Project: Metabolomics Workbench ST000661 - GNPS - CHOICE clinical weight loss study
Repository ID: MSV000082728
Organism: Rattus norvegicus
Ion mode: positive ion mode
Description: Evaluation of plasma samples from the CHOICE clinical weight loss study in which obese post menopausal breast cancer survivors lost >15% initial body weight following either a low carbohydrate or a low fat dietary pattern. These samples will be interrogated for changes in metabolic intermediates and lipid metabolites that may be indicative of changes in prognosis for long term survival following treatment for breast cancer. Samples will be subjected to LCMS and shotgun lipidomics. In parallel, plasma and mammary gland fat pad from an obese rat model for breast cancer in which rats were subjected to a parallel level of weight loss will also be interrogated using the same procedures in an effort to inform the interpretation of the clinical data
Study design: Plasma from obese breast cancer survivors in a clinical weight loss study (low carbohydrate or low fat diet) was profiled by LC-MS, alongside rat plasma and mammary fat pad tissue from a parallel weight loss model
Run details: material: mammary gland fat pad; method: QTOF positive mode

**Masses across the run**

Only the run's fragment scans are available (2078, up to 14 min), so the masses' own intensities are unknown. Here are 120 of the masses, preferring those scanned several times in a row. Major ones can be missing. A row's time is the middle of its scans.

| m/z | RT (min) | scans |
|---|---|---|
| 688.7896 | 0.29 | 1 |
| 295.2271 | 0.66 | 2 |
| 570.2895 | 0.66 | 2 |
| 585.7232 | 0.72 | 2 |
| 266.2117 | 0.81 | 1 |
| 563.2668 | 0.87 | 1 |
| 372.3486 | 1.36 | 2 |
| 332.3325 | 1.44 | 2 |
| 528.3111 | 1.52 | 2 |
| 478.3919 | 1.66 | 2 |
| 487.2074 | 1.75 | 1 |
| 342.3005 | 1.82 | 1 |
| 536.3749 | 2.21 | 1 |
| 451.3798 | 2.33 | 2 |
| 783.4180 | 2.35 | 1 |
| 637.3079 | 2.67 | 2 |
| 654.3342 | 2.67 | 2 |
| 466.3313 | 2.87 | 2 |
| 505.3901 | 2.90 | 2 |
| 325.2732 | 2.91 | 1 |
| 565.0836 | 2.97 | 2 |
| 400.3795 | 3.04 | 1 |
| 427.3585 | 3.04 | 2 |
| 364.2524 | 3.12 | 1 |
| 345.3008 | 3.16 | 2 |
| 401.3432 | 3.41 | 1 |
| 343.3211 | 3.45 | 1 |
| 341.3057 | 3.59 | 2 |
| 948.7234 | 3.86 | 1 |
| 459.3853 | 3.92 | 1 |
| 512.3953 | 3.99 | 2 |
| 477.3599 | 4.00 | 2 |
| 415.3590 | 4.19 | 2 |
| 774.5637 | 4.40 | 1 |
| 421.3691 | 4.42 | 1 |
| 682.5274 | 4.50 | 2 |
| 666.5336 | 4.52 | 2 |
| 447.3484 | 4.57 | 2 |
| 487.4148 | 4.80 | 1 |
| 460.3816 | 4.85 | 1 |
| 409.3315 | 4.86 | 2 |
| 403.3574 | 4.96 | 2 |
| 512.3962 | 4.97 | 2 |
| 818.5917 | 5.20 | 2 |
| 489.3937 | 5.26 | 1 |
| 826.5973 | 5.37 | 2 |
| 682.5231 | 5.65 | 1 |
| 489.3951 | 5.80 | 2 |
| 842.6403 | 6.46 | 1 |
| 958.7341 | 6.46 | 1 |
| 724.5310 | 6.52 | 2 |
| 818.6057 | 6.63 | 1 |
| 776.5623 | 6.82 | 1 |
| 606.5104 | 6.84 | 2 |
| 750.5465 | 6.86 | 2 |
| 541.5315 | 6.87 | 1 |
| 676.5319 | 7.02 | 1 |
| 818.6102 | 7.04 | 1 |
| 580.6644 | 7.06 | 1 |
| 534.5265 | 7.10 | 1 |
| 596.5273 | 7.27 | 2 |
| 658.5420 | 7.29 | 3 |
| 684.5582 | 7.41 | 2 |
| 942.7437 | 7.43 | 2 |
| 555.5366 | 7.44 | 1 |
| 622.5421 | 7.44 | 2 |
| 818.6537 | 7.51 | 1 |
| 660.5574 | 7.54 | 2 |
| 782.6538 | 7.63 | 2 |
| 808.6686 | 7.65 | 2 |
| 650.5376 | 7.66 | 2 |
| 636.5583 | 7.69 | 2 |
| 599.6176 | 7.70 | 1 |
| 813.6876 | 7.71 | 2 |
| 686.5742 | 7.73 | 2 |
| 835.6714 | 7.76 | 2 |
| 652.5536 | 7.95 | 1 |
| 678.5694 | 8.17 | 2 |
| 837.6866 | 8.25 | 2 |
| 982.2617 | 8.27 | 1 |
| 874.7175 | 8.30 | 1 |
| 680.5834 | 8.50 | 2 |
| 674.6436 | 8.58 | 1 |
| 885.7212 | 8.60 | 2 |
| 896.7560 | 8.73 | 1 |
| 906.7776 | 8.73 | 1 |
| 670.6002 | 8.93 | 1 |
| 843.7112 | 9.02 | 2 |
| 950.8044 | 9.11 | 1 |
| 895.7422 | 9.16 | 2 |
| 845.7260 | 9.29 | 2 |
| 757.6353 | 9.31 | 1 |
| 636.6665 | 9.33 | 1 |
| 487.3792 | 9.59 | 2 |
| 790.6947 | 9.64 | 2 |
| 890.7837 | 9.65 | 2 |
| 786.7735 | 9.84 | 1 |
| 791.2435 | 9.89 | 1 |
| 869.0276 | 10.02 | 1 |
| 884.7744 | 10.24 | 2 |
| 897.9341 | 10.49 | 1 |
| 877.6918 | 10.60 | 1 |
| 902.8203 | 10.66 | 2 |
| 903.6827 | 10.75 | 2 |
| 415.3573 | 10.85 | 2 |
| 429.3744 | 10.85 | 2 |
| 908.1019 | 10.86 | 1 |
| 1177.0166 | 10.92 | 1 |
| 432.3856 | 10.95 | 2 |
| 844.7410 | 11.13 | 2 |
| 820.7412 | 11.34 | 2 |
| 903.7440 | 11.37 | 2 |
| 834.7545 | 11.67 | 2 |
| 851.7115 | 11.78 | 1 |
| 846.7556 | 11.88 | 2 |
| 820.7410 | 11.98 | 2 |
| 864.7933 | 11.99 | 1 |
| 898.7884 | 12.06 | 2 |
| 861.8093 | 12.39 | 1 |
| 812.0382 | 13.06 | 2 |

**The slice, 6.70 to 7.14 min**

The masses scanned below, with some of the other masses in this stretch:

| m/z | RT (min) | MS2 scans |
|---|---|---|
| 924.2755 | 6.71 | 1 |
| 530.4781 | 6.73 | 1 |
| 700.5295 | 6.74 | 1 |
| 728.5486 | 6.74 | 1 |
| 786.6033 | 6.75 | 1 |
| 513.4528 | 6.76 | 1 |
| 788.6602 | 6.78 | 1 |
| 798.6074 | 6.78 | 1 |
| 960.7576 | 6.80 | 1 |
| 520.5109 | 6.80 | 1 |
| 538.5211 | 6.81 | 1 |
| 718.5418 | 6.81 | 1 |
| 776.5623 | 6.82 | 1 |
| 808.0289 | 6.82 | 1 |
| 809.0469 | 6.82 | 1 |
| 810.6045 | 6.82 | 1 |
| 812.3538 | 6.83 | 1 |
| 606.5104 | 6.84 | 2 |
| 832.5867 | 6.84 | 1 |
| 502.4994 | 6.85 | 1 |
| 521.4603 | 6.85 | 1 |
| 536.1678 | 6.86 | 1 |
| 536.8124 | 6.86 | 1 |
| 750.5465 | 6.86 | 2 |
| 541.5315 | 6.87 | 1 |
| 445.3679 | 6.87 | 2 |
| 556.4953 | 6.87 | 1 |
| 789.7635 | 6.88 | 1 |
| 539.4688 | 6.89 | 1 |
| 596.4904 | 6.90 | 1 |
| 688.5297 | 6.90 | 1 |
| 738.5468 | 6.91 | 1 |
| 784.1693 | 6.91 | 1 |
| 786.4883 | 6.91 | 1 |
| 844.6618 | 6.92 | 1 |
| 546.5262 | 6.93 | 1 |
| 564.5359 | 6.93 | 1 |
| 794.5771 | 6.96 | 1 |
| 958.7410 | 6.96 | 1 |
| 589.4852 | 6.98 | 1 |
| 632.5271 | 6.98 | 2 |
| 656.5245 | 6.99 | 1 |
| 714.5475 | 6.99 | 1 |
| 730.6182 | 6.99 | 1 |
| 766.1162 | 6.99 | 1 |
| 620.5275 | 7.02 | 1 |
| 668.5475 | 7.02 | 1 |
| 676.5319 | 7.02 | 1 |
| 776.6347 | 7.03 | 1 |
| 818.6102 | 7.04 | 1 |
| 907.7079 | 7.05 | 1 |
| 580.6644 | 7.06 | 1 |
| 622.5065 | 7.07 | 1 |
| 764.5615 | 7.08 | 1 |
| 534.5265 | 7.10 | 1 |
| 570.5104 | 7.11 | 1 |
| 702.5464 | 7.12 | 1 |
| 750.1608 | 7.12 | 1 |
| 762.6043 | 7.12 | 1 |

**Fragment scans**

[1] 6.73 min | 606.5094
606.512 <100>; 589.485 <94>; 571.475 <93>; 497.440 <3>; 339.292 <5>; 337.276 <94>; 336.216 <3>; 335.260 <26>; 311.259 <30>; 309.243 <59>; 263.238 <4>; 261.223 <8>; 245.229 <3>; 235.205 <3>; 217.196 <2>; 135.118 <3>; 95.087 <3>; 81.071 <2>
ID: DG 34:4, C37H64O5, [M+NH4]+; diacylglycerol by its class-specific fragments. Sum composition; the individual chains are not resolved.
Fragment ions: 606.512 = precursor; 589.485 = C37H65O5+ (loss of NH3); 571.475 = C37H63O4+ (loss of H2O + NH3); 339.292 = C21H39O3+; 337.276 = C21H37O3+; 335.260 = C21H35O3+; 311.259 = C19H35O3+; 309.243 = C19H33O3+; 263.238 = C18H31O+; 261.223 = C18H29O+

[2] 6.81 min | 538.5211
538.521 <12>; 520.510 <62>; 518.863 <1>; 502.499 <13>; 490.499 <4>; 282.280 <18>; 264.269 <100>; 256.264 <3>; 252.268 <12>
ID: Cer 18:1;O2/16:0, C34H67NO3, [M+H]+; ceramide by its class-specific fragments. Double-bond positions are not determined.
Fragment ions: 538.521 = precursor; 520.510 = C34H66NO2+ (loss of H2O); 502.499 = C34H64NO+ (loss of 2 H2O); 490.499 = C33H64NO+ (loss of CH4O2); 282.280 = C18H36NO+; 264.269 = C18H34N+; 252.268 = C17H34N+

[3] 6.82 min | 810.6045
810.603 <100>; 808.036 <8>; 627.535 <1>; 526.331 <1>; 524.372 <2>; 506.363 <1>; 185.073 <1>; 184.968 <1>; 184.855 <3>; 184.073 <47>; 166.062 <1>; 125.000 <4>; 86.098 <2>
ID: Fragments are those of a phosphatidylcholine. Mass fits PC 38:4, C46H84NO8P, as [M+H]+. Sum composition; the individual chains are not resolved.
Fragment ions: 810.603 = precursor; 524.372 = C26H55NO7P+; 184.073 = C5H15NO4P+; 125.000 = C2H6O4P+

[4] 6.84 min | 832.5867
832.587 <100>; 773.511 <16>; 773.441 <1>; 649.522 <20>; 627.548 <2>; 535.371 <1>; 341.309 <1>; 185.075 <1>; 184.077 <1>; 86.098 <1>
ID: Appears at about the same time as scan 3, and the two masses fit one molecule, C46H84NO8P, as [M+H]+ there and [M+Na]+ here. So this ion is probably C46H84NNaO8P+.
Fragment ions: 832.587 = precursor; 773.511 = C43H75NaO8P+ (loss of C3H9N); 184.077 = C12H10NO+

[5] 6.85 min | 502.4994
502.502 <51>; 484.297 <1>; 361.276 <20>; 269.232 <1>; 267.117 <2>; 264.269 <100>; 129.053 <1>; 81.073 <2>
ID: Appears at about the same time as scan 2, and the two masses fit one molecule, C34H67NO3, as [M+H]+ there and [M+H-2H2O]+ here. That would make the ion C34H64NO+.
Fragment ions: 502.502 = precursor; 264.269 = C18H34N+

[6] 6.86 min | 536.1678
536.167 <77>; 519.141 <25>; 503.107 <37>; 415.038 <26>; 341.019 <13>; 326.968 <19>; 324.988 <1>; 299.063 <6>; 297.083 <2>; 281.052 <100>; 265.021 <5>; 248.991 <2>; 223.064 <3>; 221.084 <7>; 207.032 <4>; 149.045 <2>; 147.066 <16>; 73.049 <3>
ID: Likely siloxane background ion. (p = 0.95)

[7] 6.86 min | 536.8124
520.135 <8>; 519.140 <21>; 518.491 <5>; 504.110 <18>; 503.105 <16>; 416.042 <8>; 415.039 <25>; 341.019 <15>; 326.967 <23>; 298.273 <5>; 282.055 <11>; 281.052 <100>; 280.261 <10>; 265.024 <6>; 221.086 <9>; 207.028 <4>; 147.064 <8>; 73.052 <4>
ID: Likely siloxane background ion. (p = 0.95)

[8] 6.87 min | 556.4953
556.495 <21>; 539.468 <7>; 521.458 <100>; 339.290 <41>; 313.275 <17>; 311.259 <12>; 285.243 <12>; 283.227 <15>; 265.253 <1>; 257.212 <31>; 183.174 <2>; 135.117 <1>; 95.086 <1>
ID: Level 3: DG 30:1 | C33H62O5 | [M+NH4]+. Sum composition; the individual chains are not resolved.
Fragment ions: 556.495 = precursor; 539.468 = C33H63O5+ (loss of NH3); 521.458 = C33H61O4+ (loss of H2O + NH3); 339.290 = C21H39O3+; 313.275 = C19H37O3+; 311.259 = C19H35O3+; 285.243 = C17H33O3+; 283.227 = C17H31O3+; 257.212 = C15H29O3+

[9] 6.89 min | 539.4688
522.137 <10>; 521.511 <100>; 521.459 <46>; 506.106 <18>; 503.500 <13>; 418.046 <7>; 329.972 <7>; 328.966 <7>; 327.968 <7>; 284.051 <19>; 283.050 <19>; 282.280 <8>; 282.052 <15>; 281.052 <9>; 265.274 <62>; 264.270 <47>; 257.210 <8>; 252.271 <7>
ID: Comes out with scan 8, and the two masses fit one molecule, C33H62O5, as [M+NH4]+ there and [M+H]+ here. So this ion is probably C33H63O5+.

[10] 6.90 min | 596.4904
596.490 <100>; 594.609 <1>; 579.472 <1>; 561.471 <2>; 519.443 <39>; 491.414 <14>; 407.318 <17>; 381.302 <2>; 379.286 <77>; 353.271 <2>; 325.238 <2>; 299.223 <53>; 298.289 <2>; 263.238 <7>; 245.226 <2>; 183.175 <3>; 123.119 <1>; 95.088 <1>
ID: Best ion formula, uncertain: C35H66NO6+.
Fragment ions: 596.490 = precursor; 519.443 = C33H59O4+ (loss of C2H7NO2); 491.414 = C34H53NO+•; 407.318 = C25H43O4+; 379.286 = C23H39O4+; 299.223 = C17H31O4+; 263.238 = C18H31O+

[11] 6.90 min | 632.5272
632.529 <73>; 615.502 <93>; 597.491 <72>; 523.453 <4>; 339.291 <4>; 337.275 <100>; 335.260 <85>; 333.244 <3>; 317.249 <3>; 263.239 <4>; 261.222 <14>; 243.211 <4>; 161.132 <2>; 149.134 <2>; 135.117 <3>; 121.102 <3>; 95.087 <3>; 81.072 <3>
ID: DG 18:2_18:3, C39H66O5, [M+NH4]+; diacylglycerol by its class-specific fragments. Chain lengths come from the fragments; sn-positions and double-bond positions are open.
Fragment ions: 632.529 = precursor; 615.502 = C39H67O5+ (loss of NH3); 597.491 = C39H65O4+ (loss of H2O + NH3); 523.453 = C36H59O2+; 337.275 = C21H37O3+; 335.260 = C21H35O3+; 261.222 = C18H29O+

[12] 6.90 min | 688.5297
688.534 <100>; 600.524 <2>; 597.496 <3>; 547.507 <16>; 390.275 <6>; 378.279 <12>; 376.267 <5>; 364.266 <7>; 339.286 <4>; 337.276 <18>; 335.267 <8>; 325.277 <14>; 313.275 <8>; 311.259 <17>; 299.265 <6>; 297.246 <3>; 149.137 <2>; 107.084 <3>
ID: Ion formula C38H75NO7P+; adduct and structure open. (p = 1.00). Likely class: Glycerophospholipids.
Fragment ions: 688.534 = precursor; 547.507 = C36H67O3+; 376.267 = C26H34NO+; 364.266 = C25H34NO+; 337.276 = C21H37O3+; 325.277 = C23H35N+•; 313.275 = C19H37O3+; 311.259 = C19H35O3+; 297.246 = C21H31N+•

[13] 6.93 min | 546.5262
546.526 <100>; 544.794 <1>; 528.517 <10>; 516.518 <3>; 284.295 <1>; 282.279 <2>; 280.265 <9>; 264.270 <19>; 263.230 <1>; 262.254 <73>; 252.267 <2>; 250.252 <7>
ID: Ion formula C36H68NO2+; adduct and structure open. (p = 1.00). Likely class: Fatty Acyls.
Fragment ions: 546.526 = precursor; 528.517 = C36H66NO+ (loss of H2O); 280.265 = C18H34NO+; 264.270 = C18H34N+; 262.254 = C18H32N+; 250.252 = C17H32N+

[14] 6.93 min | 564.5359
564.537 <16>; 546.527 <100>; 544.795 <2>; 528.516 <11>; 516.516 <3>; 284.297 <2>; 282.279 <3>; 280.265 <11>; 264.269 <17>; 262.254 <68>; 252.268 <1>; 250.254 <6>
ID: A weak lead: Cer 36:2;O2, C36H69NO3, [M+H]+. (p = 0.58).
Fragment ions: 564.537 = precursor; 546.527 = C36H68NO2+ (loss of H2O); 528.516 = C36H66NO+ (loss of 2 H2O); 280.265 = C18H34NO+; 264.269 = C18H34N+; 262.254 = C18H32N+; 250.254 = C17H32N+

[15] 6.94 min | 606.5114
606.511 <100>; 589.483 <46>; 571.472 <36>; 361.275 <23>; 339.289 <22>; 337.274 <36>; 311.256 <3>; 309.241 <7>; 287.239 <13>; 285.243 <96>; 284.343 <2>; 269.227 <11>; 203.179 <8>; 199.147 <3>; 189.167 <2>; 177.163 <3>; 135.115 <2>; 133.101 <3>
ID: DG 34:4, C37H64O5, [M+NH4]+; diacylglycerol by its class-specific fragments.
Fragment ions: 606.511 = precursor; 589.483 = C37H65O5+ (loss of NH3); 571.472 = C37H63O4+ (loss of H2O + NH3); 361.275 = C23H37O3+; 339.289 = C21H39O3+; 337.274 = C21H37O3+; 287.239 = C20H31O+; 285.243 = C17H33O3+; 269.227 = C20H29+; 203.179 = C15H23+

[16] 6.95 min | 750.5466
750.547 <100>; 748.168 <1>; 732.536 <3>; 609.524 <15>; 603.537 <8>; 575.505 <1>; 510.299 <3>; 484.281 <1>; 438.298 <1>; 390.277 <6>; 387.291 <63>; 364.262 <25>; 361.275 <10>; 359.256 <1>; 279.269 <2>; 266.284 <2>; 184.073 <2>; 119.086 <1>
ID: Likely formula C43H76NO7P ([M+H]+, ion C43H77NO7P+). (p = 0.99). Likely class: Glycerophospholipids.
Fragment ions: 750.547 = precursor; 732.536 = C43H75NO6P+ (loss of H2O); 603.537 = C39H71O4+; 510.299 = C27H45NO6P+; 390.277 = C20H41NO4P+; 387.291 = C25H39O3+; 364.262 = C18H39NO4P+; 361.275 = C23H37O3+

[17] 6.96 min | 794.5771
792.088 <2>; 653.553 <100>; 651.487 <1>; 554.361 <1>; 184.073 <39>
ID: Best ion formula, uncertain: C45H81NO8P+. (p = 0.89). Likely class: Glycerophospholipids.
Fragment ions: 653.553 = C43H73O4+; 184.073 = C5H15NO4P+

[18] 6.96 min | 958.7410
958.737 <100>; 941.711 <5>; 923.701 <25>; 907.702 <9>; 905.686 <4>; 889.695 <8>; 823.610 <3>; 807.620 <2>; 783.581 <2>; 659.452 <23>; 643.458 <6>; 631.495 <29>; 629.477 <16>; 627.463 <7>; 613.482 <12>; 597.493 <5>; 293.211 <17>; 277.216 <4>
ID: Mass differences fit NH3 to 941.711, H2O + NH3 to 923.701. Formula: undetermined. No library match.

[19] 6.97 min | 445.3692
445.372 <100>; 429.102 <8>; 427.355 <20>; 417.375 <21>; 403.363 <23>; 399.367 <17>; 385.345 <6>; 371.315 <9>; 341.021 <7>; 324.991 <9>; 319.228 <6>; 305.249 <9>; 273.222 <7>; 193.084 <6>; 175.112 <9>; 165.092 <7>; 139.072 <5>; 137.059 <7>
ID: Mass differences fit CO to 417.375. Formula: undetermined. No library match.

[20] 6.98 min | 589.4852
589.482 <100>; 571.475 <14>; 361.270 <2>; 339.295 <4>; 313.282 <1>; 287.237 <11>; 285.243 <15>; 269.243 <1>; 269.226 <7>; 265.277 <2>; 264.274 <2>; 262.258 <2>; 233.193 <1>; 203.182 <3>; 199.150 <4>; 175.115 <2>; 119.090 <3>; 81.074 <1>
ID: Best ion formula, uncertain: C37H65O5+.
Fragment ions: 589.482 = precursor; 571.475 = C37H63O4+ (loss of H2O); 287.237 = C20H31O+; 285.243 = C17H33O3+; 269.226 = C20H29+

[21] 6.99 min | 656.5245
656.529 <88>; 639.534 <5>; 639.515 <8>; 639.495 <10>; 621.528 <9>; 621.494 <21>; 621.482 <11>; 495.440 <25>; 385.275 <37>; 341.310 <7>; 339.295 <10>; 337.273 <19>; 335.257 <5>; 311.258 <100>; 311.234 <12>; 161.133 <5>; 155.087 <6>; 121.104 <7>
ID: diacylglycerol; DG 16:1_22:6; C41H66O5; [M+NH4]+. Chain lengths come from the fragments; sn-positions and double-bond positions are open.
Fragment ions: 656.529 = precursor; 495.440 = C31H59O4+; 385.275 = C25H37O3+; 311.258 = C19H35O3+; 161.133 = C12H17+

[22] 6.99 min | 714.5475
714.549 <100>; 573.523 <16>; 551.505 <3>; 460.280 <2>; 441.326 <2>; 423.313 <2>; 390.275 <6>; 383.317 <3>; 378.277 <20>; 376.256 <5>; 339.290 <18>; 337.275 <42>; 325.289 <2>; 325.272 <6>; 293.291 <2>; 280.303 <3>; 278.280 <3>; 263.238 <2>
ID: Likely formula C40H76NO7P ([M+H]+, ion C40H77NO7P+). (p = 0.94). Likely class: Glycerophospholipids.
Fragment ions: 714.549 = precursor; 573.523 = C38H69O3+; 551.505 = C35H67O4+; 383.317 = C23H43O4+; 378.277 = C19H41NO4P+; 339.290 = C21H39O3+; 337.275 = C21H37O3+; 325.289 = C24H37+; 263.238 = C18H31O+

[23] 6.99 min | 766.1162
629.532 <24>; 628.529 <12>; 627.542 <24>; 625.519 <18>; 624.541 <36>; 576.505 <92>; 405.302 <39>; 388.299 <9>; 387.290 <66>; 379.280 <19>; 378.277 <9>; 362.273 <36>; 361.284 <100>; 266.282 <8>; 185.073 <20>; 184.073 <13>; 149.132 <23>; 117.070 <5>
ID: By mass alone: 149.132 C11H17+, 117.070 C9H9+. Formula: undetermined. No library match.

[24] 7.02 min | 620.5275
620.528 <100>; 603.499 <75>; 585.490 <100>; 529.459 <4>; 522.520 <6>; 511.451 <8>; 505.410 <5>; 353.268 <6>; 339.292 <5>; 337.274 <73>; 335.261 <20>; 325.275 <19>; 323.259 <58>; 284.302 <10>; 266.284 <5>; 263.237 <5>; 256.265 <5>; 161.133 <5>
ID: [M+NH4]+ of DG 17:2_18:2, C38H66O5 (rule-based lipid annotation). Double-bond positions are not determined.
Fragment ions: 620.528 = precursor; 603.499 = C38H67O5+ (loss of NH3); 585.490 = C38H65O4+ (loss of H2O + NH3); 511.451 = C35H59O2+; 337.274 = C21H37O3+; 335.261 = C21H35O3+; 325.275 = C20H37O3+; 323.259 = C20H35O3+; 266.284 = C18H36N+; 263.237 = C18H31O+; 256.265 = C16H34NO+; 161.133 = C12H17+

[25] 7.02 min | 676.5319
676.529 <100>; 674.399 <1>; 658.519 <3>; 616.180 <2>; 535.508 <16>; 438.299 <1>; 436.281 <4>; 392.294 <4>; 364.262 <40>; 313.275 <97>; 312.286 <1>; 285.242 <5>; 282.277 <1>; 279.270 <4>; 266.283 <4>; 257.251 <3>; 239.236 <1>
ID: Level 3: C37H74NO7P | [M+H]+ | PE O-32:1 or isomer. Class: ether phosphatidylethanolamine.
Fragment ions: 676.529 = precursor; 438.299 = C21H45NO6P+; 364.262 = C18H39NO4P+; 313.275 = C19H37O3+; 285.242 = C17H33O3+; 239.236 = C16H31O+

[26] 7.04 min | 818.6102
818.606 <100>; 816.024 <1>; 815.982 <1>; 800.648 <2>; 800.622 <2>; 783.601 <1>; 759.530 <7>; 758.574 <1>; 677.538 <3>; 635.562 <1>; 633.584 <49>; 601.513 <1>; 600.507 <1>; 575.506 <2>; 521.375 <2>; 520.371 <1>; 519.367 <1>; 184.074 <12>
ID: Best ion formula, uncertain: C48H85NO7P+. The call may need more than this one scan. (p = 0.71).
Fragment ions: 818.606 = precursor; 633.584 = C41H77O4+; 575.506 = C37H67O4+; 184.074 = C5H15NO4P+

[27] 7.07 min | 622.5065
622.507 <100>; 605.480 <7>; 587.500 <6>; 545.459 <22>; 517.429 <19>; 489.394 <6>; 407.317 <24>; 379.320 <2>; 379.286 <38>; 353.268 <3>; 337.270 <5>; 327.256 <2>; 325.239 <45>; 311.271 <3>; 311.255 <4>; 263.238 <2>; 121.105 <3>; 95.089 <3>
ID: Ion formula C37H68NO6+; adduct and structure open. (p = 0.93). Likely class: Glycerolipids.
Fragment ions: 622.507 = precursor; 605.480 = C37H65O6+ (loss of NH3); 545.459 = C35H61O4+ (loss of C2H7NO2); 489.394 = C31H53O4+; 407.317 = C25H43O4+; 379.320 = C24H43O3+; 379.286 = C23H39O4+; 353.268 = C21H37O4+; 325.239 = C19H33O4+; 263.238 = C18H31O+

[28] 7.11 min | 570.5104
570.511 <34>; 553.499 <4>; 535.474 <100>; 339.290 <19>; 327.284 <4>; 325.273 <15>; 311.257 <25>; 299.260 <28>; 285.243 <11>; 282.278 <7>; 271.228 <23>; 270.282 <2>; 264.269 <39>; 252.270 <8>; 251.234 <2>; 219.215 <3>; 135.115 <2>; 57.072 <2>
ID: Ion formula C34H68NO5+; adduct and structure open. (p = 1.00). Likely class: Glycerolipids.
Fragment ions: 570.511 = precursor; 535.474 = C34H63O4+ (loss of H2O + NH3); 339.290 = C21H39O3+; 325.273 = C20H37O3+; 299.260 = C18H35O3+; 285.243 = C17H33O3+; 282.278 = C18H36NO+; 271.228 = C16H31O3+; 264.269 = C18H34N+; 252.270 = C17H34N+

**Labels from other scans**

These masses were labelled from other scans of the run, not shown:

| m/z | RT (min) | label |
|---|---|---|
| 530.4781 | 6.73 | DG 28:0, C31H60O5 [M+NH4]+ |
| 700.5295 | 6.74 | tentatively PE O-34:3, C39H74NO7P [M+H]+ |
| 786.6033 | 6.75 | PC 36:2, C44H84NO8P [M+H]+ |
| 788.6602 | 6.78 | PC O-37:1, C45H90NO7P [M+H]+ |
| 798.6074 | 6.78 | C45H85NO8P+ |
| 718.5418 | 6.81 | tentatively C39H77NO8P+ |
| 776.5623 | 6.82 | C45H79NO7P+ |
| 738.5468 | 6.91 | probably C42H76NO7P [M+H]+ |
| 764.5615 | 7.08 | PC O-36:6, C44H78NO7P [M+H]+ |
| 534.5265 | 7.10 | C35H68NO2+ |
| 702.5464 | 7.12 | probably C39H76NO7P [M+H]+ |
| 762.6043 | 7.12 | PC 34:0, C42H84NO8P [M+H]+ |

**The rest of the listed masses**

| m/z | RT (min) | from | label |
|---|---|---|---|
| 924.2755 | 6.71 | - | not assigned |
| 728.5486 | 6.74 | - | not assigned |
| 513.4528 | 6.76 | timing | probably [M+H]+ of the molecule that gives 530.4781 (DG 28:0) |
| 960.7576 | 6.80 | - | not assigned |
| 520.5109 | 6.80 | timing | probably [M+H-H2O]+ of the molecule that gives 538.5211 (Cer 18:1;O2/16:0) |
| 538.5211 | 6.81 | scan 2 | Cer 18:1;O2/16:0, C34H67NO3 [M+H]+ |
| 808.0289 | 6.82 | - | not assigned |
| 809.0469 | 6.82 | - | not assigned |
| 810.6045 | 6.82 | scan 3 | PC 38:4, C46H84NO8P [M+H]+ |
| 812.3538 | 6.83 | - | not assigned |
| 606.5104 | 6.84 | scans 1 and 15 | DG 34:4, C37H64O5 [M+NH4]+ |
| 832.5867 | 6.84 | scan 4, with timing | probably [M+Na]+ of the molecule that gives 810.6045 (PC 38:4) |
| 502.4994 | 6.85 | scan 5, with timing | probably [M+H-2H2O]+ of the molecule that gives 538.5211 (Cer 18:1;O2/16:0) |
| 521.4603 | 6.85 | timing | probably [M+H-H2O]+ of the molecule that gives 556.4953 (DG 30:1) |
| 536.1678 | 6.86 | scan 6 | probably a siloxane background ion |
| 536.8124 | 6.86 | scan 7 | probably a siloxane background ion |
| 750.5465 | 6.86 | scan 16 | probably C43H76NO7P [M+H]+ |
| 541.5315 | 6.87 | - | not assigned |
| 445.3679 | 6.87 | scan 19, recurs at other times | not assigned (perhaps background, or a peak's tail) |
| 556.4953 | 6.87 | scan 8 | DG 30:1, C33H62O5 [M+NH4]+ |
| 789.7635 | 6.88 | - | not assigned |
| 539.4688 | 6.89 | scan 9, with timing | probably [M+H]+ of the molecule that gives 556.4953 (DG 30:1) |
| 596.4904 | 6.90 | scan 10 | tentatively C35H66NO6+ |
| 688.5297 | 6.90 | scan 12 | C38H75NO7P+ |
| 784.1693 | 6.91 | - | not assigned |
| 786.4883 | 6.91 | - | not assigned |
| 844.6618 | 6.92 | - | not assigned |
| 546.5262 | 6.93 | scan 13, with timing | probably [M+H-H2O]+ of the molecule that gives 564.5359 (tentatively Cer 36:2;O2) |
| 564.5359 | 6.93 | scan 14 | tentatively Cer 36:2;O2, C36H69NO3 [M+H]+ |
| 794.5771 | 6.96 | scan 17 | tentatively C45H81NO8P+ |
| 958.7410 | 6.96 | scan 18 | not assigned |
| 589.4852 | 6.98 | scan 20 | tentatively C37H65O5+ |
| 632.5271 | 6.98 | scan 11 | DG 18:2_18:3, C39H66O5 [M+NH4]+ |
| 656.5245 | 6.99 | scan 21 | DG 16:1_22:6, C41H66O5 [M+NH4]+ |
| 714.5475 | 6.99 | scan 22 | probably C40H76NO7P [M+H]+ |
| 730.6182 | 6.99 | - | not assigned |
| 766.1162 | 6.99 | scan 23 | not assigned |
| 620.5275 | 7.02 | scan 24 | DG 17:2_18:2, C38H66O5 [M+NH4]+ |
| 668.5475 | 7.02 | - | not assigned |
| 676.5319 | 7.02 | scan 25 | tentatively PE O-32:1 or an isomer, C37H74NO7P [M+H]+ |
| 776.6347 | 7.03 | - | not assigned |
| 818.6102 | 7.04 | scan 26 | tentatively C48H85NO7P+ |
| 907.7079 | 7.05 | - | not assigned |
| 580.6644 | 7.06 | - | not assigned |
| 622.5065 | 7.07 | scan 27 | C37H68NO6+ |
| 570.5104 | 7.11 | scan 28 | C34H68NO5+ |
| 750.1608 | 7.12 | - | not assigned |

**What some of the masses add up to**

- At 6.73 min, 2 masses probably come from one molecule, DG 28:0 (C31H60O5): 530.4781 [M+NH4]+ and 513.4528 [M+H]+.
- At 6.81 min, 3 masses probably come from one molecule, Cer 18:1;O2/16:0 (C34H67NO3): 538.5211 [M+H]+, 520.5109 [M+H-H2O]+ and 502.4994 [M+H-2H2O]+.
- At 6.82 min, 2 masses probably come from one molecule, PC 38:4 (C46H84NO8P): 810.6045 [M+H]+ and 832.5867 [M+Na]+.
- At 6.87 min, 3 masses probably come from one molecule, DG 30:1 (C33H62O5): 556.4953 [M+NH4]+, 539.4688 [M+H]+ and 521.4603 [M+H-H2O]+.
- At 6.93 min, 2 masses probably come from one molecule, tentatively Cer 36:2;O2 (C36H69NO3): 564.5359 [M+H]+ and 546.5262 [M+H-H2O]+.